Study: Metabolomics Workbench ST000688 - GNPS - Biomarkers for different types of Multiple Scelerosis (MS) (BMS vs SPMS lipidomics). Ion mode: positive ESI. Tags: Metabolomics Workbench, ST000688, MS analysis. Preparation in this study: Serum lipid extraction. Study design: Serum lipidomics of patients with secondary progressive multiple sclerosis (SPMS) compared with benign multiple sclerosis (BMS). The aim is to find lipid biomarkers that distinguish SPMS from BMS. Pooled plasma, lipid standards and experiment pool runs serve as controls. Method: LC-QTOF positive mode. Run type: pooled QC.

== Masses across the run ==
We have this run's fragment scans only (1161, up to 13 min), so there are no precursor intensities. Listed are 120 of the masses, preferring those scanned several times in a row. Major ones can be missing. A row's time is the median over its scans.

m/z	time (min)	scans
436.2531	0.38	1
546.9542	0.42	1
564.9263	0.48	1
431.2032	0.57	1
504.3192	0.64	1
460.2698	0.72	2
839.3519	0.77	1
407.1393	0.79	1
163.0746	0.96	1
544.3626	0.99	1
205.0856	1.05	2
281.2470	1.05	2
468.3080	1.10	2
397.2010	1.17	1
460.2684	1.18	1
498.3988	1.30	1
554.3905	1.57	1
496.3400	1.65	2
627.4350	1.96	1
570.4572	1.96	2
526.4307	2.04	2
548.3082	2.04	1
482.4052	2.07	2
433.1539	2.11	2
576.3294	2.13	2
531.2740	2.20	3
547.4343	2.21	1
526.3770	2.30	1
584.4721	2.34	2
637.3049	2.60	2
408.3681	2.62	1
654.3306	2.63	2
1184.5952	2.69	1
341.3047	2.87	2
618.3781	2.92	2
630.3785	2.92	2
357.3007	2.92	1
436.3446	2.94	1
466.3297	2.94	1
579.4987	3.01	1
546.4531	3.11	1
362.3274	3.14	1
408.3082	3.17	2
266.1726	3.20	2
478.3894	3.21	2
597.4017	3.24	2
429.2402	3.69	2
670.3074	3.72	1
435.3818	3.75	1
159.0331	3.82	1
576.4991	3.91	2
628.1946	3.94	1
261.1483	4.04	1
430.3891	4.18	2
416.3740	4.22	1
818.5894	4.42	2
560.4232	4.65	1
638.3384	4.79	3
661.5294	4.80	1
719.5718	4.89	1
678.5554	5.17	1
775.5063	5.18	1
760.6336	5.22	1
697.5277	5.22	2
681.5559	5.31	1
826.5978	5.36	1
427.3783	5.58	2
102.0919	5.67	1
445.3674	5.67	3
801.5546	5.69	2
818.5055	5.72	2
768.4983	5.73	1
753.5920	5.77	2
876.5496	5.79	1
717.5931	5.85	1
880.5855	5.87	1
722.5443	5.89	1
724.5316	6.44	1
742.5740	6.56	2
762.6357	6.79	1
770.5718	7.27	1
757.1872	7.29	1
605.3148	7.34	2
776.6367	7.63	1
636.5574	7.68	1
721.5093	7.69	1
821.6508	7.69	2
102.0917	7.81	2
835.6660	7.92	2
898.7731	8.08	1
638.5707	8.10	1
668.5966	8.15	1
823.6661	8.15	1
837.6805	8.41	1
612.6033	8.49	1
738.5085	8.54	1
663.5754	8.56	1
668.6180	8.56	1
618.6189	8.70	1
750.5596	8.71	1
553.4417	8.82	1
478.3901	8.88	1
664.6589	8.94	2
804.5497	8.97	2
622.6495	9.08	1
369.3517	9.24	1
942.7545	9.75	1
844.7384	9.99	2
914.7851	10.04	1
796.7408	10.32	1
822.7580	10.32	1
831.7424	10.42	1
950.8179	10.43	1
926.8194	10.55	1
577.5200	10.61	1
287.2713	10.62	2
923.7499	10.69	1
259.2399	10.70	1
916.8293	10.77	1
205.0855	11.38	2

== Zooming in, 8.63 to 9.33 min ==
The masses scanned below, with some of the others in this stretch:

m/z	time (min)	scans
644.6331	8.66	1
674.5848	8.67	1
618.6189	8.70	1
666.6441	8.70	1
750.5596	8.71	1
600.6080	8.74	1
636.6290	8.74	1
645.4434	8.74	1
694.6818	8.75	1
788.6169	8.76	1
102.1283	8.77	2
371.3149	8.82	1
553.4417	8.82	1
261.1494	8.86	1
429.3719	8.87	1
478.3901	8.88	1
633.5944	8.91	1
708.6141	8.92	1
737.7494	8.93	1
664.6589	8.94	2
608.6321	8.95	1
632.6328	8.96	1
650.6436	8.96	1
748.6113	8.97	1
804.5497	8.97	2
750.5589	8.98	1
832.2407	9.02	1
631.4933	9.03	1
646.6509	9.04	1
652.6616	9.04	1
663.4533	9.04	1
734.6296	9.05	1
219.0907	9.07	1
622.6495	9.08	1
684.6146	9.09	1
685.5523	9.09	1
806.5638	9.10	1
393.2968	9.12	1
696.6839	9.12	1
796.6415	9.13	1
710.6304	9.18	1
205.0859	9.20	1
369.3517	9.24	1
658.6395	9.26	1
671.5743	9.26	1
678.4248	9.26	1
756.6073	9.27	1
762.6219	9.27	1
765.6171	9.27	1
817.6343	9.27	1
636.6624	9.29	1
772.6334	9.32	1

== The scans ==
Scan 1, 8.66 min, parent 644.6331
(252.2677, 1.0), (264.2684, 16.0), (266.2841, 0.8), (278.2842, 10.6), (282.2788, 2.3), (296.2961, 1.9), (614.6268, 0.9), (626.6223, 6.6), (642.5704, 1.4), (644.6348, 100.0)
Peaks explained: 626.6223 C43H80NO+, 278.2842 C19H36N+, 264.2684 C18H34N+. Lipid: Cer 43:2;O2 (C43H83NO3, [M+H-H2O]+).

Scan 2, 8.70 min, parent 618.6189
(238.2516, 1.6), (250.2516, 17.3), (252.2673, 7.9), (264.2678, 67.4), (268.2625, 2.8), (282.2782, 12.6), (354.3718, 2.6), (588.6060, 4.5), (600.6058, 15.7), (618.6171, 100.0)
Assigned product ions: 600.6058 C41H78NO+, 264.2678 C18H34N+, 250.2516 C17H32N+. The ion is C41H80NO2+. (p = 1.00) Likely class: Sphingolipids.

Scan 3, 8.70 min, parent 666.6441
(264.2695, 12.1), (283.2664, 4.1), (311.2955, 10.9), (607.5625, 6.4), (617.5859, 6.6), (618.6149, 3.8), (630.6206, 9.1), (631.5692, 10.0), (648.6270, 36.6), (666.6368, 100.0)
Assigned ions: 648.6270 C42H82NO3+, 630.6206 C42H80NO2+, 311.2955 C20H39O2+, 264.2695 C18H34N+. [M+H]+ of Cer 42:1;O3, C42H83NO4. (p = 0.93)

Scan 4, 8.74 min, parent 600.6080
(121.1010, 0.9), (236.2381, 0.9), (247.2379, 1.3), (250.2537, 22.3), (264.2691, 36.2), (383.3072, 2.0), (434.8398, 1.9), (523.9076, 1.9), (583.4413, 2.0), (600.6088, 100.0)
A weak lead: Cer 41:1;O2, C41H81NO3, [M+H-2H2O]+. Another ion of the same compound would help confirm this. (p = 0.55)

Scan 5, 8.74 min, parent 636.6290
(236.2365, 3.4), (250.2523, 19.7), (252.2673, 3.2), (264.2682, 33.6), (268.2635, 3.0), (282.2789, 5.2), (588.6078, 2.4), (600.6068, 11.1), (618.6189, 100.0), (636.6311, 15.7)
Elutes with scan 4, and together they fit one molecule, C41H81NO3, as [M+H-2H2O]+ there and [M+H]+ here. Assigned ions: 618.6189 C41H80NO2+, 600.6068 C41H78NO+, 264.2682 C18H34N+, 250.2523 C17H32N+. [M+H]+ of Cer 41:1;O2, C41H81NO3 (rule-based lipid annotation).

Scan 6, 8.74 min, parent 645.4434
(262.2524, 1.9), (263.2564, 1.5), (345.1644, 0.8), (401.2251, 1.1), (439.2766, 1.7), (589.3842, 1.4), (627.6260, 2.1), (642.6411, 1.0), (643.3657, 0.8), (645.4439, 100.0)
Best ion formula, uncertain: C42H62O3P+. Another ion of the same compound would help confirm this.

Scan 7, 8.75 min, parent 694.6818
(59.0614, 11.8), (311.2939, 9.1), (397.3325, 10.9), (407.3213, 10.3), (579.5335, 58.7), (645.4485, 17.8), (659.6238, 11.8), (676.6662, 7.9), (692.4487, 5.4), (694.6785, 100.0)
Likely inorganic or metal-containing ion. This scan alone may not settle the call. (p = 0.78)

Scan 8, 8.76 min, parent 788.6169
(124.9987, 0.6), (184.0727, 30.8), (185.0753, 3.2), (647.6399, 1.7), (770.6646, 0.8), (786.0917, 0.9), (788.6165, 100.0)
PC 36:1, C44H86NO8P, [M+H]+; phosphatidylcholine by its class-specific fragments.

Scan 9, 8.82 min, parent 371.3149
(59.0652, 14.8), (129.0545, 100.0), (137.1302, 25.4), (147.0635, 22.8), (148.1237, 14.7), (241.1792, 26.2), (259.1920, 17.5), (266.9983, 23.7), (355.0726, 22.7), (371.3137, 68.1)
Fragments: 241.1792 C14H25O3+, 129.0545 C6H9O3+. The ion is C22H43O4+.

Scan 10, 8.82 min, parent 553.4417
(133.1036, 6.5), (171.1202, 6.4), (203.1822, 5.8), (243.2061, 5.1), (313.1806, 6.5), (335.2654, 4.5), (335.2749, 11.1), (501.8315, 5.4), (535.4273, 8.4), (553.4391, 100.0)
Assigned ions: 535.4273 C40H55+, 335.2749 C25H35+. Best ion formula, uncertain: C40H57O+.

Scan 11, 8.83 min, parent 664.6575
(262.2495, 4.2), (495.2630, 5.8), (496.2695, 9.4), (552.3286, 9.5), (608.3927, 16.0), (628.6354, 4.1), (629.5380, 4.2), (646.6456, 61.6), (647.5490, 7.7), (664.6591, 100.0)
Losses from the precursor: H2O to 646.6456. Formula candidates: C43H86NO3+ 0.89. The first would be C43H85NO3 as [M+H]+. Assuming C43H86NO3+: assigned product ions: 646.6456 C43H84NO2+, 628.6354 C43H82NO+. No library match.

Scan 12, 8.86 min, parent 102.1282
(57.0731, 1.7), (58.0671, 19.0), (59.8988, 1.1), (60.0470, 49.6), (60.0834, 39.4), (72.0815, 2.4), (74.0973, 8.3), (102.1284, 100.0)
Losses from the precursor: C2H4 to 74.0973. Fragments: 74.0973 C4H12N+, 72.0815 C4H10N+. Best ion formula, uncertain: C6H16N+.

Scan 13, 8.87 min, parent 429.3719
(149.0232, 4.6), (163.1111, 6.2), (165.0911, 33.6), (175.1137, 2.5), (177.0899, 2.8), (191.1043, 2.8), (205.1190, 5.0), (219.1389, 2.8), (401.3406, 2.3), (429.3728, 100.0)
Best ion formula, uncertain: C29H49O2+. This scan alone may not settle the call. (p = 0.84).
Possible structures (probability): Cc1c(C)c2c(c(C)c1O)CCC(C)(C=CCC(C)CCCC(C)CCCC(C)C)O2 as [M+H]+: 0.11 | Cc1c(C)c2c(c(C)c1O)CCC(C)(CCCC(C)CCCC(C)CCCC(C)(C)O)O2 as [M+H-H2O]+: 0.05 | something else: 0.84

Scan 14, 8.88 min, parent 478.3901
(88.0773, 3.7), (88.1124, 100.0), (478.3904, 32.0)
Best ion formula, uncertain: C29H52NO4+. (p = 0.85)

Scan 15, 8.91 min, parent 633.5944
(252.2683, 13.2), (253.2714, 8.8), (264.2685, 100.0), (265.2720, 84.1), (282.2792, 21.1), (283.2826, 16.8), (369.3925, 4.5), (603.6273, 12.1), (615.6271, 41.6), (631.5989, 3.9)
Best ion formula, uncertain: C43H78NaO+. Another ion of the same compound would help confirm this. Some main peaks are unassigned, so the spectrum may be mixed.

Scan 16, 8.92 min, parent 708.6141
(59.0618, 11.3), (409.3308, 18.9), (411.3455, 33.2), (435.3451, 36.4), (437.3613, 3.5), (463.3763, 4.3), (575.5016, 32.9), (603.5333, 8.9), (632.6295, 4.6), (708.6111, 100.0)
Fragment formulas: 575.5016 C37H67O4+, 435.3451 C27H47O4+, 411.3455 C25H47O4+, 409.3308 C25H45O4+. Level 3: TG 40:2 | C43H78O6 | [M+NH4]+.

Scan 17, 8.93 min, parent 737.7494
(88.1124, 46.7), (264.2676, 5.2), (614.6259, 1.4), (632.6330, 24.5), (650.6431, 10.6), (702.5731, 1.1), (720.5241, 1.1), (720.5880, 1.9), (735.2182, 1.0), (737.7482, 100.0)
By mass alone: 88.1124 C5H14N+. Formula candidates: C47H97N2O3+ 0.22. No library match.

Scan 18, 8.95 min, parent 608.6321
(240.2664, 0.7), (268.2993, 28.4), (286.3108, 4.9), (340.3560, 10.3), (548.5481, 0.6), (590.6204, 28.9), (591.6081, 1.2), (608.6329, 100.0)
Fragment formulas: 590.6204 C40H80NO+, 340.3560 C22H46NO+, 286.3108 C18H40NO+, 268.2993 C18H38N+. Likely formula C40H81NO2 ([M+H]+, ion C40H82NO2+). (p = 1.00) Likely class: Fatty Acyls.

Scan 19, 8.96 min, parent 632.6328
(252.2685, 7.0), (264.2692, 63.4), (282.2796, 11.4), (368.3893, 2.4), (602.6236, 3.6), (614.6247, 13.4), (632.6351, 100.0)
Assigned ions: 614.6247 C42H80NO+, 282.2796 C18H36NO+, 264.2692 C18H34N+. The ion is C42H82NO2+. (p = 1.00) Likely class: Sphingolipids.

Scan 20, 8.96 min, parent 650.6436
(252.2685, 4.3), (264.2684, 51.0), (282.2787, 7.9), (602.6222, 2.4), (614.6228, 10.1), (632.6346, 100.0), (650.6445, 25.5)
Assigned ions: 632.6346 C42H82NO2+, 264.2684 C18H34N+. Level 3: Cer 18:1;O2/24:0 | C42H83NO3 | [M+H]+. Double-bond positions are not determined.

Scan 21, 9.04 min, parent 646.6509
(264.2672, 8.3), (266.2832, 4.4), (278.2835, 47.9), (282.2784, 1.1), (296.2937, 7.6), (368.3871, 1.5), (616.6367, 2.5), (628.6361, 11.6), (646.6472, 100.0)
Fragment formulas: 628.6361 C43H82NO+, 278.2835 C19H36N+. Likely formula C43H85NO3 ([M+H-H2O]+, ion C43H84NO2+). (p = 0.98) Likely class: Sphingolipids.

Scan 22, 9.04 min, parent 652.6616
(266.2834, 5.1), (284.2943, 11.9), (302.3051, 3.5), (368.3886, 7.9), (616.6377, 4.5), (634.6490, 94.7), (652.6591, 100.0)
The precursor loses H2O (water) to 634.6490. [M+H]+ of Cer 42:0;O2, C42H85NO3; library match, given at the level the spectrum supports. Compound class: ceramide.

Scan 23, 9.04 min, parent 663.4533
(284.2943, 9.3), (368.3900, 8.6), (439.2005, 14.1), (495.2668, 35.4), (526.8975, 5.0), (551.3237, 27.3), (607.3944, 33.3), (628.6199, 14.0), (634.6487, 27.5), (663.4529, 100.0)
The ion is C42H64O4P+. This scan alone may not settle the call.

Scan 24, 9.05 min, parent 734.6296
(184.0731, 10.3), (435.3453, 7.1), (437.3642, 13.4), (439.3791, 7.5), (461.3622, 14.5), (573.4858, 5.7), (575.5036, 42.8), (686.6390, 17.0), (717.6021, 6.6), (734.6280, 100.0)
Fragment formulas: 575.5036 C37H67O4+, 461.3622 C29H49O4+, 437.3642 C27H49O4+. The ion is C45H84NO6+. (p = 0.98) Likely class: Glycerolipids.

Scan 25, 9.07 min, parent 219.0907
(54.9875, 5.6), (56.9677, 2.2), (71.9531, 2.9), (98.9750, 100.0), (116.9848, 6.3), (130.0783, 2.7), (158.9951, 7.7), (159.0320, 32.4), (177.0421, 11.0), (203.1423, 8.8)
Likely metal adduct ion. (p = 0.71)

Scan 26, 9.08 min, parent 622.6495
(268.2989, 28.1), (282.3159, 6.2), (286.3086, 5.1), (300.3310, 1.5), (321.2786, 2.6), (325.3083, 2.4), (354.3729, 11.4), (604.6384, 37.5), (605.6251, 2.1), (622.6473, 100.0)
Assigned ions: 604.6384 C41H82NO+, 354.3729 C23H48NO+, 325.3083 C21H41O2+, 286.3086 C18H40NO+, 282.3159 C19H40N+, 268.2989 C18H38N+. Likely formula C41H83NO2 ([M+H]+, ion C41H84NO2+). (p = 0.97).
Possible structures for C41H83NO2 [M+H]+ (probability): CCCCCCCCCCCCCCCCCCCCCCC(=O)NC(C)C(O)CCCCCCCCCCCCCCC (in silico): 0.11 | something else: 0.89

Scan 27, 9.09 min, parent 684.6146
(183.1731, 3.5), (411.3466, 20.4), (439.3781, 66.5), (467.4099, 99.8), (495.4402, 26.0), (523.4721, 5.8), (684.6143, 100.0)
Fragments: 467.4099 C29H55O4+, 439.3781 C27H51O4+. [M+NH4]+ of TG 38:0, C41H78O6 (rule-based lipid annotation).

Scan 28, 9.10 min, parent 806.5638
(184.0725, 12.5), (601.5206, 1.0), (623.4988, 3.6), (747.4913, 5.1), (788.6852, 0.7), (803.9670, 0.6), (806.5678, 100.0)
Losses from the precursor: C3H9N to 747.4913. A weak lead: PC 38:6, C46H80NO8P, [M+H]+. This scan alone may not settle the call. (p = 0.56)

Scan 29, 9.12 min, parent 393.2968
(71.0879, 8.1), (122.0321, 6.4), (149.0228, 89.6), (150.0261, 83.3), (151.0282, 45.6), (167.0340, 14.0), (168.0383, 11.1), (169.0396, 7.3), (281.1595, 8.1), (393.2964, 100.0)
The ion is C22H42NaO4+. Another ion of the same compound would help confirm this.

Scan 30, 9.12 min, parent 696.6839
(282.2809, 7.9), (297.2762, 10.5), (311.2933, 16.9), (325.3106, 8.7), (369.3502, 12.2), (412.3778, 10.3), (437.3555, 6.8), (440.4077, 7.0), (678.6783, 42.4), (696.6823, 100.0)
Fragment formulas: 678.6783 C44H88NO3+, 369.3502 C27H45+, 311.2933 C20H39O2+. A weak lead: Cer 44:0;O3, C44H89NO4, [M+H]+. (p = 0.56)

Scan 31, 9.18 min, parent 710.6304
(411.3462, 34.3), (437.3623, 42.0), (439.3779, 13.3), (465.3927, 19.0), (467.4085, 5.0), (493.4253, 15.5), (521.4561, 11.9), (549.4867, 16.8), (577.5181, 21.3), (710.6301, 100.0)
Peaks explained: 437.3623 C27H49O4+, 411.3462 C25H47O4+. Lipid: TG 40:1 (C43H80O6, [M+NH4]+).

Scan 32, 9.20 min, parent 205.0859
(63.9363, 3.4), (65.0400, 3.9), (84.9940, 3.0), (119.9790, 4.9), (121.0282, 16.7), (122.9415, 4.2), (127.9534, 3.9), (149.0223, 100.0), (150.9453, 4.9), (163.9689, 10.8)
Losses from the precursor: C4H8 to 149.0223. Peaks explained: 149.0223 C8H5O3+, 121.0282 C7H5O2+. Likely Monobutyl phthalate, CCCCOC(=O)c1ccccc1C(=O)O or a close isomer (C12H14O4, [M+H-H2O]+). (p = 0.82). Likely class: Benzene and substituted derivatives.
Possible structures for C12H14O4 [M+H-H2O]+ (probability): Monobutyl phthalate, CCCCOC(=O)c1ccccc1C(=O)O: 0.40 | something else: 0.60

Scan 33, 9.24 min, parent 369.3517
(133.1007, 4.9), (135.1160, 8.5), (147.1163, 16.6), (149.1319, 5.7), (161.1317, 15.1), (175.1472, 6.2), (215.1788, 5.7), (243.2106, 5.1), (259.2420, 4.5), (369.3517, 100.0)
Fragments: 161.1317 C12H17+, 147.1163 C11H15+, 135.1160 C10H15+. The ion is C27H45+. (p = 1.00) Likely class: Steroids and steroid derivatives.

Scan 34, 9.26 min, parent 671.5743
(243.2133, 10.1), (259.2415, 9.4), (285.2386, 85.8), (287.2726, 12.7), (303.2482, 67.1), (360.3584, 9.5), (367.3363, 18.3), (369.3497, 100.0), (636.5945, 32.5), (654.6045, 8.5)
The ion is C47H75O2+. This scan alone may not settle the call.

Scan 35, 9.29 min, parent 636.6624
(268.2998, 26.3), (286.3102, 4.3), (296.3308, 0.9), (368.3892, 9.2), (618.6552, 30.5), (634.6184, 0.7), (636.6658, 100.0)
Assigned product ions: 618.6552 C42H84NO+, 368.3892 C24H50NO+, 286.3102 C18H40NO+, 268.2998 C18H38N+. Tentatively N-[(2S,3R)-3-hydroxyoctadecan-2-yl]tetracosanamide, CCCCCCCCCCCCCCCCCCCCCCCC(=O)NC(C)C(O)CCCCCCCCCCCCCCC or a related isomer (C42H85NO2, [M+H]+). (p = 0.53)

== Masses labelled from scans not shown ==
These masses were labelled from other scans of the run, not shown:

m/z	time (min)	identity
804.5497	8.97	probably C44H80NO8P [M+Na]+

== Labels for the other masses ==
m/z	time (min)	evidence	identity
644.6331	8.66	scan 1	Cer 43:2;O2, C43H83NO3 [M+H-H2O]+
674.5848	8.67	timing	probably [M+K]+ of the molecule that gives 636.6290 (Cer 41:1;O2)
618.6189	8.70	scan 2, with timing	probably [M+H-H2O]+ of the molecule that gives 636.6290 (Cer 41:1;O2)
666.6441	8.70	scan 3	Cer 42:1;O3, C42H83NO4 [M+H]+
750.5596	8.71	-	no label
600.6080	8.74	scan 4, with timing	probably [M+H-2H2O]+ of the molecule that gives 636.6290 (Cer 41:1;O2)
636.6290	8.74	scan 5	Cer 41:1;O2, C41H81NO3 [M+H]+
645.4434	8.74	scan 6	tentatively C42H62O3P+
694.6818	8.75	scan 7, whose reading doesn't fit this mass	no label
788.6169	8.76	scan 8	PC 36:1, C44H86NO8P [M+H]+
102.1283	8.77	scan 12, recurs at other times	tentatively C6H16N+ (perhaps background, or a peak's tail)
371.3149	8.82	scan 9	probably C22H43O4+
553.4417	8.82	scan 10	tentatively C40H57O+
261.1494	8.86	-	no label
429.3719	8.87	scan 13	tentatively C29H49O2+
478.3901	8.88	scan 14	tentatively C29H52NO4+
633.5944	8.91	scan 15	tentatively C43H78NaO+ (the spectrum may be mixed)
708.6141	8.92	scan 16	TG 40:2, C43H78O6 [M+NH4]+
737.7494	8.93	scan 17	no label
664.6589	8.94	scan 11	no label
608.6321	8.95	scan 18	probably C40H81NO2 [M+H]+
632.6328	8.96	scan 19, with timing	probably [M+H-H2O]+ of the molecule that gives 650.6436 (Cer 18:1;O2/24:0)
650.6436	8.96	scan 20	Cer 18:1;O2/24:0, C42H83NO3 [M+H]+
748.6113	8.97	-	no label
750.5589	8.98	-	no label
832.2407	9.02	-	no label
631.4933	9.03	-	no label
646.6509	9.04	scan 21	probably C43H85NO3 [M+H-H2O]+
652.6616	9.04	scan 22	putatively Cer 42:0;O2, C42H85NO3 [M+H]+
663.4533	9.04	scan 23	probably C42H64O4P+
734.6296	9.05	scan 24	C45H84NO6+
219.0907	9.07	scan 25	probably a metal adduct ion
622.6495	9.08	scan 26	probably C41H83NO2 [M+H]+
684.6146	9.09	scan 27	TG 38:0, C41H78O6 [M+NH4]+
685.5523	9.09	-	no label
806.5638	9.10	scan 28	tentatively PC 38:6, C46H80NO8P [M+H]+
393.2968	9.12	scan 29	probably C22H42NaO4+
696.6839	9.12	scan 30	tentatively Cer 44:0;O3, C44H89NO4 [M+H]+
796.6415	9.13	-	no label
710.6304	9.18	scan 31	TG 40:1, C43H80O6 [M+NH4]+
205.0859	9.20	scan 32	likely Monobutyl phthalate or an isomer, C12H14O4 [M+H-H2O]+, usually a lab contaminant
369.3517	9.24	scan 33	C27H45+
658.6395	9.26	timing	probably [M+Na]+ of the molecule that gives 636.6624 (C42H85NO2)
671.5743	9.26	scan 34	probably C47H75O2+
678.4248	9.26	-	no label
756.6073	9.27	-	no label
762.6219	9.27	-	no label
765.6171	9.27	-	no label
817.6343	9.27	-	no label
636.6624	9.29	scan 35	tentatively N-[(2S,3R)-3-hydroxyoctadecan-2-yl]tetracosanamide or an isomer, C42H85NO2 [M+H]+
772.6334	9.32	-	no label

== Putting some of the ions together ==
- At 8.74 min, 4 masses probably come from one molecule, Cer 41:1;O2 (C41H81NO3): 636.6290 [M+H]+, 674.5848 [M+K]+, 618.6189 [M+H-H2O]+ and 600.6080 [M+H-2H2O]+.
- At 8.96 min, 2 masses probably come from one molecule, Cer 18:1;O2/24:0 (C42H83NO3): 650.6436 [M+H]+ and 632.6328 [M+H-H2O]+.
- At 9.29 min, 2 masses probably come from one molecule, tentatively N-[(2S,3R)-3-hydroxyoctadecan-2-yl]tetracosanamide or an isomer (C42H85NO2): 636.6624 [M+H]+ and 658.6395 [M+Na]+.